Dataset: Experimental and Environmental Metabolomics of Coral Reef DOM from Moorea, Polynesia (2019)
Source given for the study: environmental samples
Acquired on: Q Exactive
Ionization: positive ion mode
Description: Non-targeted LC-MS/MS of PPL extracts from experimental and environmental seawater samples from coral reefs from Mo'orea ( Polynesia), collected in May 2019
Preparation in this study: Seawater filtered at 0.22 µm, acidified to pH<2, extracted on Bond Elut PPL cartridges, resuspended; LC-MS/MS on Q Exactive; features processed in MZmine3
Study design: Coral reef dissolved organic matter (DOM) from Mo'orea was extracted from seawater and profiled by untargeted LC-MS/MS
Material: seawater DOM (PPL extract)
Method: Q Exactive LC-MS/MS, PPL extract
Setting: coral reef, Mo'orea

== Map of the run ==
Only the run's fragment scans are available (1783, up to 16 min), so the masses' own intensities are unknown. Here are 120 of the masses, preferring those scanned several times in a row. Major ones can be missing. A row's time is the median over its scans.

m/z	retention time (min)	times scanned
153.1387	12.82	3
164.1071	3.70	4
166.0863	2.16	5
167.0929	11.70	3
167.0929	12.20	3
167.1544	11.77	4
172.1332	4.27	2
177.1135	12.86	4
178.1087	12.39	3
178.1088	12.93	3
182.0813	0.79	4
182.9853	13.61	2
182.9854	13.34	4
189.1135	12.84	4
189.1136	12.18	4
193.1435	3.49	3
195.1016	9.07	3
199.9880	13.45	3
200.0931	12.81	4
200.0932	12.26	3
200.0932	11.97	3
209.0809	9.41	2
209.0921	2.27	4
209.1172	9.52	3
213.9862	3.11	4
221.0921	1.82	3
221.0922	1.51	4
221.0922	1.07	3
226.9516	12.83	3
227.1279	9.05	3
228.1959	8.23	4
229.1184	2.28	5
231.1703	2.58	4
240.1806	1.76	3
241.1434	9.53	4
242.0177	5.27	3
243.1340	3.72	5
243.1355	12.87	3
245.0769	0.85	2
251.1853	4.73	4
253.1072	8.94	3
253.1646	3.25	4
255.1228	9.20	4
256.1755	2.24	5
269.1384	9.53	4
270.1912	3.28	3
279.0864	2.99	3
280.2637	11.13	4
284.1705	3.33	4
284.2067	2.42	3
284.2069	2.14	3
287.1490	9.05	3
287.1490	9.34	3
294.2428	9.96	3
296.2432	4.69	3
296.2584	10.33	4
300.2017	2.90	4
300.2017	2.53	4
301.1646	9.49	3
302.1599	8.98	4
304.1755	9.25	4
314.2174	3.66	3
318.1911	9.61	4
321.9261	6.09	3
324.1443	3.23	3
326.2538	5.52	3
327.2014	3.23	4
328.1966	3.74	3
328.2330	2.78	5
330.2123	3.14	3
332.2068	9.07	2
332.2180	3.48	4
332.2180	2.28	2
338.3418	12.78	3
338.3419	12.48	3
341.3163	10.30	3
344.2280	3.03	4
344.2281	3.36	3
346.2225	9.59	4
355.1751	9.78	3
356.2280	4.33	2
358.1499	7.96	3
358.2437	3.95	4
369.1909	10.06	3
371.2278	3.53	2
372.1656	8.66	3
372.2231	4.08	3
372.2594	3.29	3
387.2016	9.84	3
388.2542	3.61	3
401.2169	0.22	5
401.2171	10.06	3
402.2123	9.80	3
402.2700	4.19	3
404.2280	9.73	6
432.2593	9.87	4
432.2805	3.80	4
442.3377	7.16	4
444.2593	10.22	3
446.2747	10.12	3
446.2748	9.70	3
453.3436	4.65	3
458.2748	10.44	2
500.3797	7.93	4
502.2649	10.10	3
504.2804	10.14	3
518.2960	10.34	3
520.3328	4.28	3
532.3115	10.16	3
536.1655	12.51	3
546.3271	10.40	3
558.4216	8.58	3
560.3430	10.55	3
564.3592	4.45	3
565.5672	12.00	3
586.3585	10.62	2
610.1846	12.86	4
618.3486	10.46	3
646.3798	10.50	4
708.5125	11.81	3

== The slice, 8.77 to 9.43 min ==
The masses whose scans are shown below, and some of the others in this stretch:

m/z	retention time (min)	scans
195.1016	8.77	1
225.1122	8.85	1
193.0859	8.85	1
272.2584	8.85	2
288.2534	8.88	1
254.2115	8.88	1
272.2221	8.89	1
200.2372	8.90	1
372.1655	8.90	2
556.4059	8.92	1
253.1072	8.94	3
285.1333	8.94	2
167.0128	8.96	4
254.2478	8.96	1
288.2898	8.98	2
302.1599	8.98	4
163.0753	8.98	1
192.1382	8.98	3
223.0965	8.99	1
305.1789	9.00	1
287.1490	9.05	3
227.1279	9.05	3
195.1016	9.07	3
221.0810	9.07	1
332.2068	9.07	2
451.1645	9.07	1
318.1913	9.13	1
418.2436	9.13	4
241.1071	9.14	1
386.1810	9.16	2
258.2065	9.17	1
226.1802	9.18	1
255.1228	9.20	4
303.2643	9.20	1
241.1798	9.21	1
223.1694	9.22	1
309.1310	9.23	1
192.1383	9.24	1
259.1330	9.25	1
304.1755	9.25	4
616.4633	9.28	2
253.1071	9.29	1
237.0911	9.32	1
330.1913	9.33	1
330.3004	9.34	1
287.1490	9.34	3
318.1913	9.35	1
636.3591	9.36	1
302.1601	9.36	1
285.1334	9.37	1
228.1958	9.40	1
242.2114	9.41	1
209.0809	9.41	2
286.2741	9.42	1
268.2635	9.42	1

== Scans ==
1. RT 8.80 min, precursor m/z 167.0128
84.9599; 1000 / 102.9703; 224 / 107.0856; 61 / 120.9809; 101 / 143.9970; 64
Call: Likely inorganic or metal-containing ion. (p = 0.80)

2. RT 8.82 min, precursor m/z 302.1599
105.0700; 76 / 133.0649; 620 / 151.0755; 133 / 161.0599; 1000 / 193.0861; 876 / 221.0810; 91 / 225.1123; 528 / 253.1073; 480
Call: Fragment formulas: 193.0861 C11H13O3+, 161.0599 C10H9O2+, 133.0649 C9H9O+. Likely formula C14H20O6 ([M+NH4]+, ion C14H24NO6+). (p = 0.99).
Ranked candidates for C14H20O6 [M+NH4]+:
trimethyl (2S,3S)-bicyclo[2.2.2]octane-1,2,3-tricarboxylate, COC(=O)C1C2CCC(C(=O)OC)(CC2)C1C(=O)OC 0.13
something else 0.87

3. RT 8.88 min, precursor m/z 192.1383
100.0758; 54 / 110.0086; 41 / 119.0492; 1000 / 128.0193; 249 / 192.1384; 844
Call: Assigned ions: 119.0492 C8H7O+, 100.0758 C5H10NO+. The ion is C12H18NO+. (p = 1.00) Class: Benzene and substituted derivatives.

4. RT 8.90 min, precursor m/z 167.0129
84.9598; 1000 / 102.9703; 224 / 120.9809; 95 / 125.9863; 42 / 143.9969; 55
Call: Likely inorganic or metal-containing ion. (p = 0.80)

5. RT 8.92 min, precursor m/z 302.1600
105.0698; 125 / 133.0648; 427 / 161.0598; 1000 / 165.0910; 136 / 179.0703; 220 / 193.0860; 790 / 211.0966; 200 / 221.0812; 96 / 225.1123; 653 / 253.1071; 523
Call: Likely formula C14H20O6 ([M+NH4]+, ion C14H24NO6+). (p = 0.99).
Ranked candidates for C14H20O6 [M+NH4]+:
trimethyl (2S,3S)-bicyclo[2.2.2]octane-1,2,3-tricarboxylate, COC(=O)C1C2CCC(C(=O)OC)(CC2)C1C(=O)OC 0.13
something else 0.87

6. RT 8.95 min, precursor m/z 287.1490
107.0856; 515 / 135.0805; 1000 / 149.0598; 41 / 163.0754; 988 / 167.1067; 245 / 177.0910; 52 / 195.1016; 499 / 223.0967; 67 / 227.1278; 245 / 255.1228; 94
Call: Fragment formulas: 195.1016 C11H15O3+, 135.0805 C9H11O+, 107.0856 C8H11+. Likely formula C14H22O6 ([M+H]+, ion C14H23O6+). (p = 0.98)

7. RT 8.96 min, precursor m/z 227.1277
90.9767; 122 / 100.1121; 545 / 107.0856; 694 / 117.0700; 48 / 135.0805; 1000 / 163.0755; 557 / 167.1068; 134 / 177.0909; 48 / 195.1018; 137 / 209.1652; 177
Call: Mass differences fit CH4O to 195.1018, C2H4O2 to 167.1068. Likely formula C12H18O4 ([M+H]+, ion C12H19O4+). (p = 0.90)

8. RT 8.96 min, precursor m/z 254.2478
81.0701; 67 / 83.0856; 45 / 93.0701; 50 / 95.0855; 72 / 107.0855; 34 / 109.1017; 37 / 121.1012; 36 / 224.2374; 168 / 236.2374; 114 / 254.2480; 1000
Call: The ion is C16H32NO+. (p = 0.99)

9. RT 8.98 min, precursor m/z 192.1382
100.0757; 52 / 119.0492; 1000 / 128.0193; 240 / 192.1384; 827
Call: Assigned product ions: 119.0492 C8H7O+, 100.0757 C5H10NO+. The ion is C12H18NO+. (p = 1.00) Class: Benzene and substituted derivatives.

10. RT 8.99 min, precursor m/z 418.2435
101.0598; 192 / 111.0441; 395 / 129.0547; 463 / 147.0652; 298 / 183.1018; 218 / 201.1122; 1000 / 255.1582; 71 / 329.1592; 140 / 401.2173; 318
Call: Fragments: 201.1122 C10H17O4+, 129.0547 C6H9O3+, 111.0441 C6H7O2+. Formula C20H32O8, ion [M+NH4]+. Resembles (AA-BD)2 cylic (O=C1CCCCC(=O)OCCCCOC(=O)CCCCC(=O)OCCCCO1) but not peak for peak; possibly an isomer.

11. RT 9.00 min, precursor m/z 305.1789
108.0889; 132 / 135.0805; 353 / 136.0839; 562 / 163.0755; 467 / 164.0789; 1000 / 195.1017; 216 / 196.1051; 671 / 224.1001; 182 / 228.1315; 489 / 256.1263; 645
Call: The ion is C14H26NO6+. The selected precursor is its M+1 isotope peak.

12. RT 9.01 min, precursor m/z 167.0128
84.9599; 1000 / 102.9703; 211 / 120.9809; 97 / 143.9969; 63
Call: Likely inorganic or metal-containing ion. (p = 0.80)

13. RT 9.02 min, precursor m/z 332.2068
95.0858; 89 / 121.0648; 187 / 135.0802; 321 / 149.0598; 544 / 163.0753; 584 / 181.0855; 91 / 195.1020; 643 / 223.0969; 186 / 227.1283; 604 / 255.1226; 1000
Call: Fragment formulas: 255.1226 C13H19O5+, 227.1283 C12H19O4+, 163.0753 C10H11O2+, 149.0598 C9H9O2+. Tentative composition C16H30NO6+. (p = 0.51)

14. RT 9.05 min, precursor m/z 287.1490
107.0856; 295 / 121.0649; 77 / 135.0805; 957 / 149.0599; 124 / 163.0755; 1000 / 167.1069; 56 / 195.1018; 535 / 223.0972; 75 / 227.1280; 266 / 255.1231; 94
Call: Mass differences fit C2H4O2 to 227.1280, C6H12O6 to 107.0856. Peaks explained: 195.1018 C11H15O3+, 135.0805 C9H11O+. Likely formula C14H22O6 ([M+H]+, ion C14H23O6+). (p = 0.98)

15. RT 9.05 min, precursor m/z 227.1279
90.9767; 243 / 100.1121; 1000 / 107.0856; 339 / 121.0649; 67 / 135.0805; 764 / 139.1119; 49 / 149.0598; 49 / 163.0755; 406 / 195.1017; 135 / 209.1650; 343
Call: Mass differences fit CH4O to 195.1017. Likely formula C12H18O4 ([M+H]+, ion C12H19O4+). (p = 0.88)

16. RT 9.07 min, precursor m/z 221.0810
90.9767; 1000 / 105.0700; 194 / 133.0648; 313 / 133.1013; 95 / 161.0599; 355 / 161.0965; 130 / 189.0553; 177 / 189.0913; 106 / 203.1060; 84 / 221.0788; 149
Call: Mass differences fit CH4O to 189.0553, C2H4O2 to 161.0599. Tentative composition C12H13O4+. (p = 0.72)

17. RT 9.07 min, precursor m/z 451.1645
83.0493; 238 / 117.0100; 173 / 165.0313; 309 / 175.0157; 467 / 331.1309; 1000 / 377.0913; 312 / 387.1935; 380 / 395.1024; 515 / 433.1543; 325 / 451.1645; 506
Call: Mass differences fit H2O to 433.1543, C4H8 to 395.1024. Fragments with one fitting formula: 83.0493 C5H7O+. Formula candidates: C19H33O8P2+, score 0.79; C24H29NaO5P+, score 0.09. Top candidate: [M+H]+ of C19H32O8P2. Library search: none.

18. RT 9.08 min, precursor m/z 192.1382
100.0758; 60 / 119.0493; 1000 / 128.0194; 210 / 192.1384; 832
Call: Fragment formulas: 119.0493 C8H7O+, 100.0758 C5H10NO+. The ion is C12H18NO+. (p = 1.00) Class: Benzene and substituted derivatives.

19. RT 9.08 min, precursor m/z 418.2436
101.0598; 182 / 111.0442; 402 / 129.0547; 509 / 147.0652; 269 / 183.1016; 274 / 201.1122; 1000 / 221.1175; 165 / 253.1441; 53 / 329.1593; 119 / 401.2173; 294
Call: Assigned ions: 401.2173 C20H33O8+, 201.1122 C10H17O4+, 183.1016 C10H15O3+, 147.0652 C6H11O4+, 129.0547 C6H9O3+, 111.0442 C6H7O2+. The ion is C20H36NO8+. (p = 1.00)

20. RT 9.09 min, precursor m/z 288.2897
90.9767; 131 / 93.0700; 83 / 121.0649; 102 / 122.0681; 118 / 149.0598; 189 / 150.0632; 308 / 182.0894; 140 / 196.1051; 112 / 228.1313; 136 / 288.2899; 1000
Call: Tentative composition C17H38NO2+.

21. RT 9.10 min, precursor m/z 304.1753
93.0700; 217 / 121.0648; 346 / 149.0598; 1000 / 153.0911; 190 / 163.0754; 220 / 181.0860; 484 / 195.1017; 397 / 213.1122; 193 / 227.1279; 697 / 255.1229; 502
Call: Likely formula C14H22O6 ([M+NH4]+, ion C14H26NO6+). (p = 1.00)

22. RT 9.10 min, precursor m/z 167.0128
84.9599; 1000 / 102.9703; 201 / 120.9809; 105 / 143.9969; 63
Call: Likely inorganic or metal-containing ion. (p = 0.80)

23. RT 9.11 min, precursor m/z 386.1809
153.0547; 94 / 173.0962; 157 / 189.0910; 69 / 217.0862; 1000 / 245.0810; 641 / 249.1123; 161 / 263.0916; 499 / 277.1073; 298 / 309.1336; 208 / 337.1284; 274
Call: Assigned product ions: 337.1284 C17H21O7+, 309.1336 C16H21O6+, 277.1073 C15H17O5+. Likely formula C18H24O8 ([M+NH4]+, ion C18H28NO8+). Some main peaks are unassigned, so the spectrum may be mixed.

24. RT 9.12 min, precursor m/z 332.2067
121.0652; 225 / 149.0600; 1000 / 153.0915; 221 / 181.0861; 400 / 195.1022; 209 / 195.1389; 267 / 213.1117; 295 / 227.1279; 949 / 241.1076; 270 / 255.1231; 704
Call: The ion is C16H30NO6+. A better scan would help confirm this. (p = 0.96)

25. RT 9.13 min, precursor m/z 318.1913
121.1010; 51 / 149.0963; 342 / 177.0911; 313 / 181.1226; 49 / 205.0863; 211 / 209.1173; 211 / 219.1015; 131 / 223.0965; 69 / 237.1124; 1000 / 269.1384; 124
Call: Likely formula C15H24O6 ([M+NH4]+, ion C15H28NO6+). (p = 0.97) Class: Fatty Acyls.

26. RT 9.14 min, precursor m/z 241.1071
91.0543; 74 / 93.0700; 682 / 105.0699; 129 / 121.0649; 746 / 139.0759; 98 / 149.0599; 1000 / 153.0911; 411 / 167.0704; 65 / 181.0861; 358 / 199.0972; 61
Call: Mass differences fit C2H4O2 to 181.0861. Likely formula C12H16O5 ([M+H]+, ion C12H17O5+). (p = 0.84)

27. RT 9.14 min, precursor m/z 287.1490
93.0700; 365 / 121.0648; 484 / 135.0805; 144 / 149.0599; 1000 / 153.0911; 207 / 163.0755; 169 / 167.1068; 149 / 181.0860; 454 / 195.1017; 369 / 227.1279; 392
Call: Assigned product ions: 181.0860 C10H13O3+, 149.0599 C9H9O2+, 121.0648 C8H9O+. Likely formula C14H22O6 ([M+H]+, ion C14H23O6+). (p = 0.96)

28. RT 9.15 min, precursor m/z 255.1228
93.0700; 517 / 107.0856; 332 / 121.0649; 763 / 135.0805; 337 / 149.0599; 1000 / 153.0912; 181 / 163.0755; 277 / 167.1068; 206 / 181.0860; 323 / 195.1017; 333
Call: The ion is C13H19O5+. (p = 1.00)

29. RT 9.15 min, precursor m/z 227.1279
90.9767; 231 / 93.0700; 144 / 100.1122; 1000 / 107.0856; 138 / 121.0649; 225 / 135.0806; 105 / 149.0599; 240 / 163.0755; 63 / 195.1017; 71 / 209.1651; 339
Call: Assigned ions: 149.0599 C9H9O2+, 121.0649 C8H9O+. Likely formula C12H18O4 ([M+H]+, ion C12H19O4+). Some main peaks are unassigned, so the spectrum may be mixed.

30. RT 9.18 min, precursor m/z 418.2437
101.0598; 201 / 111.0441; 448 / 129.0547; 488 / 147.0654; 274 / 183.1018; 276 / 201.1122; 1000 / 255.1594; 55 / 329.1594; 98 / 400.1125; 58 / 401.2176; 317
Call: Assigned product ions: 401.2176 C20H33O8+, 201.1122 C10H17O4+, 183.1018 C10H15O3+, 147.0654 C6H11O4+, 129.0547 C6H9O3+, 111.0441 C6H7O2+. Level 3: C20H32O8 | [M+NH4]+ | (AA-BD)2 cylic or isomer | O=C1CCCCC(=O)OCCCCOC(=O)CCCCC(=O)OCCCCO1

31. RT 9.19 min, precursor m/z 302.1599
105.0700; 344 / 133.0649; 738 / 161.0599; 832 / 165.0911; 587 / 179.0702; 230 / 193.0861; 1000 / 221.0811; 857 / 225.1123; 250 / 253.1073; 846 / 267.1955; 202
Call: Likely formula C14H20O6 ([M+NH4]+, ion C14H24NO6+). (p = 0.96).
Ranked candidates for C14H20O6 [M+NH4]+:
trimethyl (2S,3S)-bicyclo[2.2.2]octane-1,2,3-tricarboxylate, COC(=O)C1C2CCC(C(=O)OC)(CC2)C1C(=O)OC 0.13
something else 0.87

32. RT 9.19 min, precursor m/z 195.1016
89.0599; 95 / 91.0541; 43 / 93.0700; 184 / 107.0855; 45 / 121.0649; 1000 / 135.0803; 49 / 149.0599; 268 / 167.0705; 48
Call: The ion is C11H15O3+. (p = 1.00)

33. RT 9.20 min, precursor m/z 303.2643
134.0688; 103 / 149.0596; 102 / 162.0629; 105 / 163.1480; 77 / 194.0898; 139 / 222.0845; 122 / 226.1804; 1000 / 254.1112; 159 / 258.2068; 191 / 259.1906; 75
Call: Mass differences fit C2H7N to 258.2068. Formula candidates: C16H35N2O3+, score 0.24. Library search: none.

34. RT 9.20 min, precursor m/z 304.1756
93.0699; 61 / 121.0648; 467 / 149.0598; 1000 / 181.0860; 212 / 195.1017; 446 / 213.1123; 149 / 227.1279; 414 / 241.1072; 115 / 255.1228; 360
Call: The ion is C14H26NO6+. (p = 1.00)

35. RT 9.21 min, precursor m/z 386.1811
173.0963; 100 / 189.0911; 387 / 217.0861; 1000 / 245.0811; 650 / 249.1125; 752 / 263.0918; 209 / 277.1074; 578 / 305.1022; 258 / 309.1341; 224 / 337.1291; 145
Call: Likely formula C18H24O8 ([M+NH4]+, ion C18H28NO8+). (p = 0.98) Class: Carboxylic acids and derivatives.

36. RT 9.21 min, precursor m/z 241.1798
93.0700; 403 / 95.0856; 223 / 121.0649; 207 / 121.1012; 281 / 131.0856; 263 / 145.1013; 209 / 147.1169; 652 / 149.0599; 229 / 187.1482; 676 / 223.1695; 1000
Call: Mass differences fit H2O to 223.1695, 3 H2O to 187.1482. A weak lead: FA 14:2;O, C14H24O3, [M+H]+. (p = 0.50)

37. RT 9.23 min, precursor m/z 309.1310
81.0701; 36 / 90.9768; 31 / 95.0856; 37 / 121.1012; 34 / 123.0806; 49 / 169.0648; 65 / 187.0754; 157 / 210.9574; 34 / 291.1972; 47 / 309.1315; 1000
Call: Appears at about the same time as scan 21, and the two masses fit one molecule, C14H22O6, as [M+NH4]+ there and [M+Na]+ here. The ion is then C14H22NaO6+.

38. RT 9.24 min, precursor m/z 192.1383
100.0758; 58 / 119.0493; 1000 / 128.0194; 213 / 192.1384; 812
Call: The ion is C12H18NO+. (p = 1.00) Class: Benzene and substituted derivatives.

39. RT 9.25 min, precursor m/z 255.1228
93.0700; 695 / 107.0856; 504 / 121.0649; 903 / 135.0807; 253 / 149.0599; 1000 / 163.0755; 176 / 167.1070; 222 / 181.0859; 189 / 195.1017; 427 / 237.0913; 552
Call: The ion is C13H19O5+. (p = 1.00)

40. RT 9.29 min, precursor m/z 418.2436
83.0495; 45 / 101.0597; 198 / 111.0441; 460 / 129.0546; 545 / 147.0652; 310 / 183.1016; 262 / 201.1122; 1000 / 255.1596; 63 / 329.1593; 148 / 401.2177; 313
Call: Formula C20H32O8, ion [M+NH4]+. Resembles (AA-BD)2 cylic (C1CCCC(=O)OCCCCOC(=O)CCCCC(=O)OCCCCOC1=O) but not peak for peak; possibly an isomer.

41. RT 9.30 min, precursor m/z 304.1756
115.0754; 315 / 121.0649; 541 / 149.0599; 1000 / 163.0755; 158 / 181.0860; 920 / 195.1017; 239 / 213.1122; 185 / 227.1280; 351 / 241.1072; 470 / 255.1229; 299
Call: The ion is C14H26NO6+. (p = 1.00)

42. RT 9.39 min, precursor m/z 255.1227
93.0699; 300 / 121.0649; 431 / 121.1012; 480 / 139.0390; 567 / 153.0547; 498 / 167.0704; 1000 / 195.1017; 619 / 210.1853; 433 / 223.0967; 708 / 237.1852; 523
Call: Mass differences fit CH4O to 223.0967, C2H4O2 to 195.1017, C6H10O5 to 93.0699. Assigned ions: 223.0967 C12H15O4+, 195.1017 C11H15O3+, 167.0704 C9H11O3+, 153.0547 C8H9O3+, 139.0390 C7H7O3+, 121.1012 C9H13+. Likely formula C13H18O5 ([M+H]+, ion C13H19O5+). (p = 0.79)

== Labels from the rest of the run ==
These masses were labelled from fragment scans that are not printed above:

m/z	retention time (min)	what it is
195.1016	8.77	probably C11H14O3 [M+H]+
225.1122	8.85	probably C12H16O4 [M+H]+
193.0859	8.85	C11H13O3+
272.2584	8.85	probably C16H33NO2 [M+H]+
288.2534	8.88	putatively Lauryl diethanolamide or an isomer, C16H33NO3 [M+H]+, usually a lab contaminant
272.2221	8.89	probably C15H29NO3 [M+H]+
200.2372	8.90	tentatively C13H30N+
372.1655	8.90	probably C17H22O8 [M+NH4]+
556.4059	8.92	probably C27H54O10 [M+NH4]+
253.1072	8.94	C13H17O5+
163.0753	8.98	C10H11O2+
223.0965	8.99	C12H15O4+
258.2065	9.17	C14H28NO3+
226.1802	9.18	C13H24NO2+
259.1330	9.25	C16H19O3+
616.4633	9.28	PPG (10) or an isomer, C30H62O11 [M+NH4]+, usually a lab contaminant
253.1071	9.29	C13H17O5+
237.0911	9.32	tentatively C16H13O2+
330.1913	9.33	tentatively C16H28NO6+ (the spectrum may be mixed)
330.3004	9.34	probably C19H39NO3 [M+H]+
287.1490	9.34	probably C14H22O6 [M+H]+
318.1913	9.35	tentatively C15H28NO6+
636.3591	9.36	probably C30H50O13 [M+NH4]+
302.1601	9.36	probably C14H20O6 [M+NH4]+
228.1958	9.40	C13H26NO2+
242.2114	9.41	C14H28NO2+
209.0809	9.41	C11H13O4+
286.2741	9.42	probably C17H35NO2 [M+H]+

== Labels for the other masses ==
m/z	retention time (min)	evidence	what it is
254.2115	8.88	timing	probably [M+H-H2O]+ of the molecule that gives 272.2221 (C15H29NO3)
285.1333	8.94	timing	probably [M+H]+ of the molecule that gives 302.1599 (C14H20O6)
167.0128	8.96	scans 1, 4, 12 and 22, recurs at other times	probably an inorganic or metal-containing ion (perhaps background, or a peak's tail)
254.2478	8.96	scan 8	C16H32NO+
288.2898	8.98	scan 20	tentatively C17H38NO2+
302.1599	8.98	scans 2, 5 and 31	probably C14H20O6 [M+NH4]+
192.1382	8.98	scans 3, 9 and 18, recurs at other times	C12H18NO+ (perhaps background, or a peak's tail)
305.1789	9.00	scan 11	perhaps an isotope peak of C14H26NO6+
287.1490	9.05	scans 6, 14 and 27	probably C14H22O6 [M+H]+
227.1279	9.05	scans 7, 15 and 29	probably C12H18O4 [M+H]+
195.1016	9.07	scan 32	C11H15O3+
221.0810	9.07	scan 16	tentatively C12H13O4+
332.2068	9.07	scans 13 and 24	tentatively C16H30NO6+
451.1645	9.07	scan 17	unlabelled
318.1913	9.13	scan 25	probably C15H24O6 [M+NH4]+
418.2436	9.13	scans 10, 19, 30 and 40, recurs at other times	tentatively (AA-BD)2 cylic or an isomer, C20H32O8 [M+NH4]+, usually a lab contaminant (perhaps background, or a peak's tail)
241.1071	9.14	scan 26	probably C12H16O5 [M+H]+
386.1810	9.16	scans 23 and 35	probably C18H24O8 [M+NH4]+ (the spectrum may be mixed)
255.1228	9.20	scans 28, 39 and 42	probably C13H18O5 [M+H]+
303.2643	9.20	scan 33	unlabelled
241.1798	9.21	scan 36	tentatively FA 14:2;O, C14H24O3 [M+H]+
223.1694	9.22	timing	probably [M+H-H2O]+ of the molecule that gives 241.1798 (tentatively FA 14:2;O)
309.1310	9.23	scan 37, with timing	probably [M+Na]+ of the molecule that gives 304.1755 (C14H22O6)
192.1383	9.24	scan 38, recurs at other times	C12H18NO+ (perhaps background, or a peak's tail)
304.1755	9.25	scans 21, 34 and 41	probably C14H22O6 [M+NH4]+
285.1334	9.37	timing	probably [M+H]+ of the molecule that gives 302.1601 (C14H20O6)
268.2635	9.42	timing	probably [M+H-H2O]+ of the molecule that gives 286.2741 (C17H35NO2)

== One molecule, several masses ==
- At 8.89 min, 2 masses probably come from one molecule, C15H29NO3: 272.2221 [M+H]+ and 254.2115 [M+H-H2O]+.
- At 8.98 min, 2 masses probably come from one molecule, C14H20O6: 302.1599 [M+NH4]+ and 285.1333 [M+H]+.
- At 9.21 min, 2 masses probably come from one molecule, tentatively FA 14:2;O (C14H24O3): 241.1798 [M+H]+ and 223.1694 [M+H-H2O]+.
- At 9.25 min, 2 masses probably come from one molecule, C14H22O6: 304.1755 [M+NH4]+ and 309.1310 [M+Na]+.
- At 9.36 min, 2 masses probably come from one molecule, C14H20O6: 302.1601 [M+NH4]+ and 285.1334 [M+H]+.
- At 9.42 min, 2 masses probably come from one molecule, C17H35NO2: 286.2741 [M+H]+ and 268.2635 [M+H-H2O]+.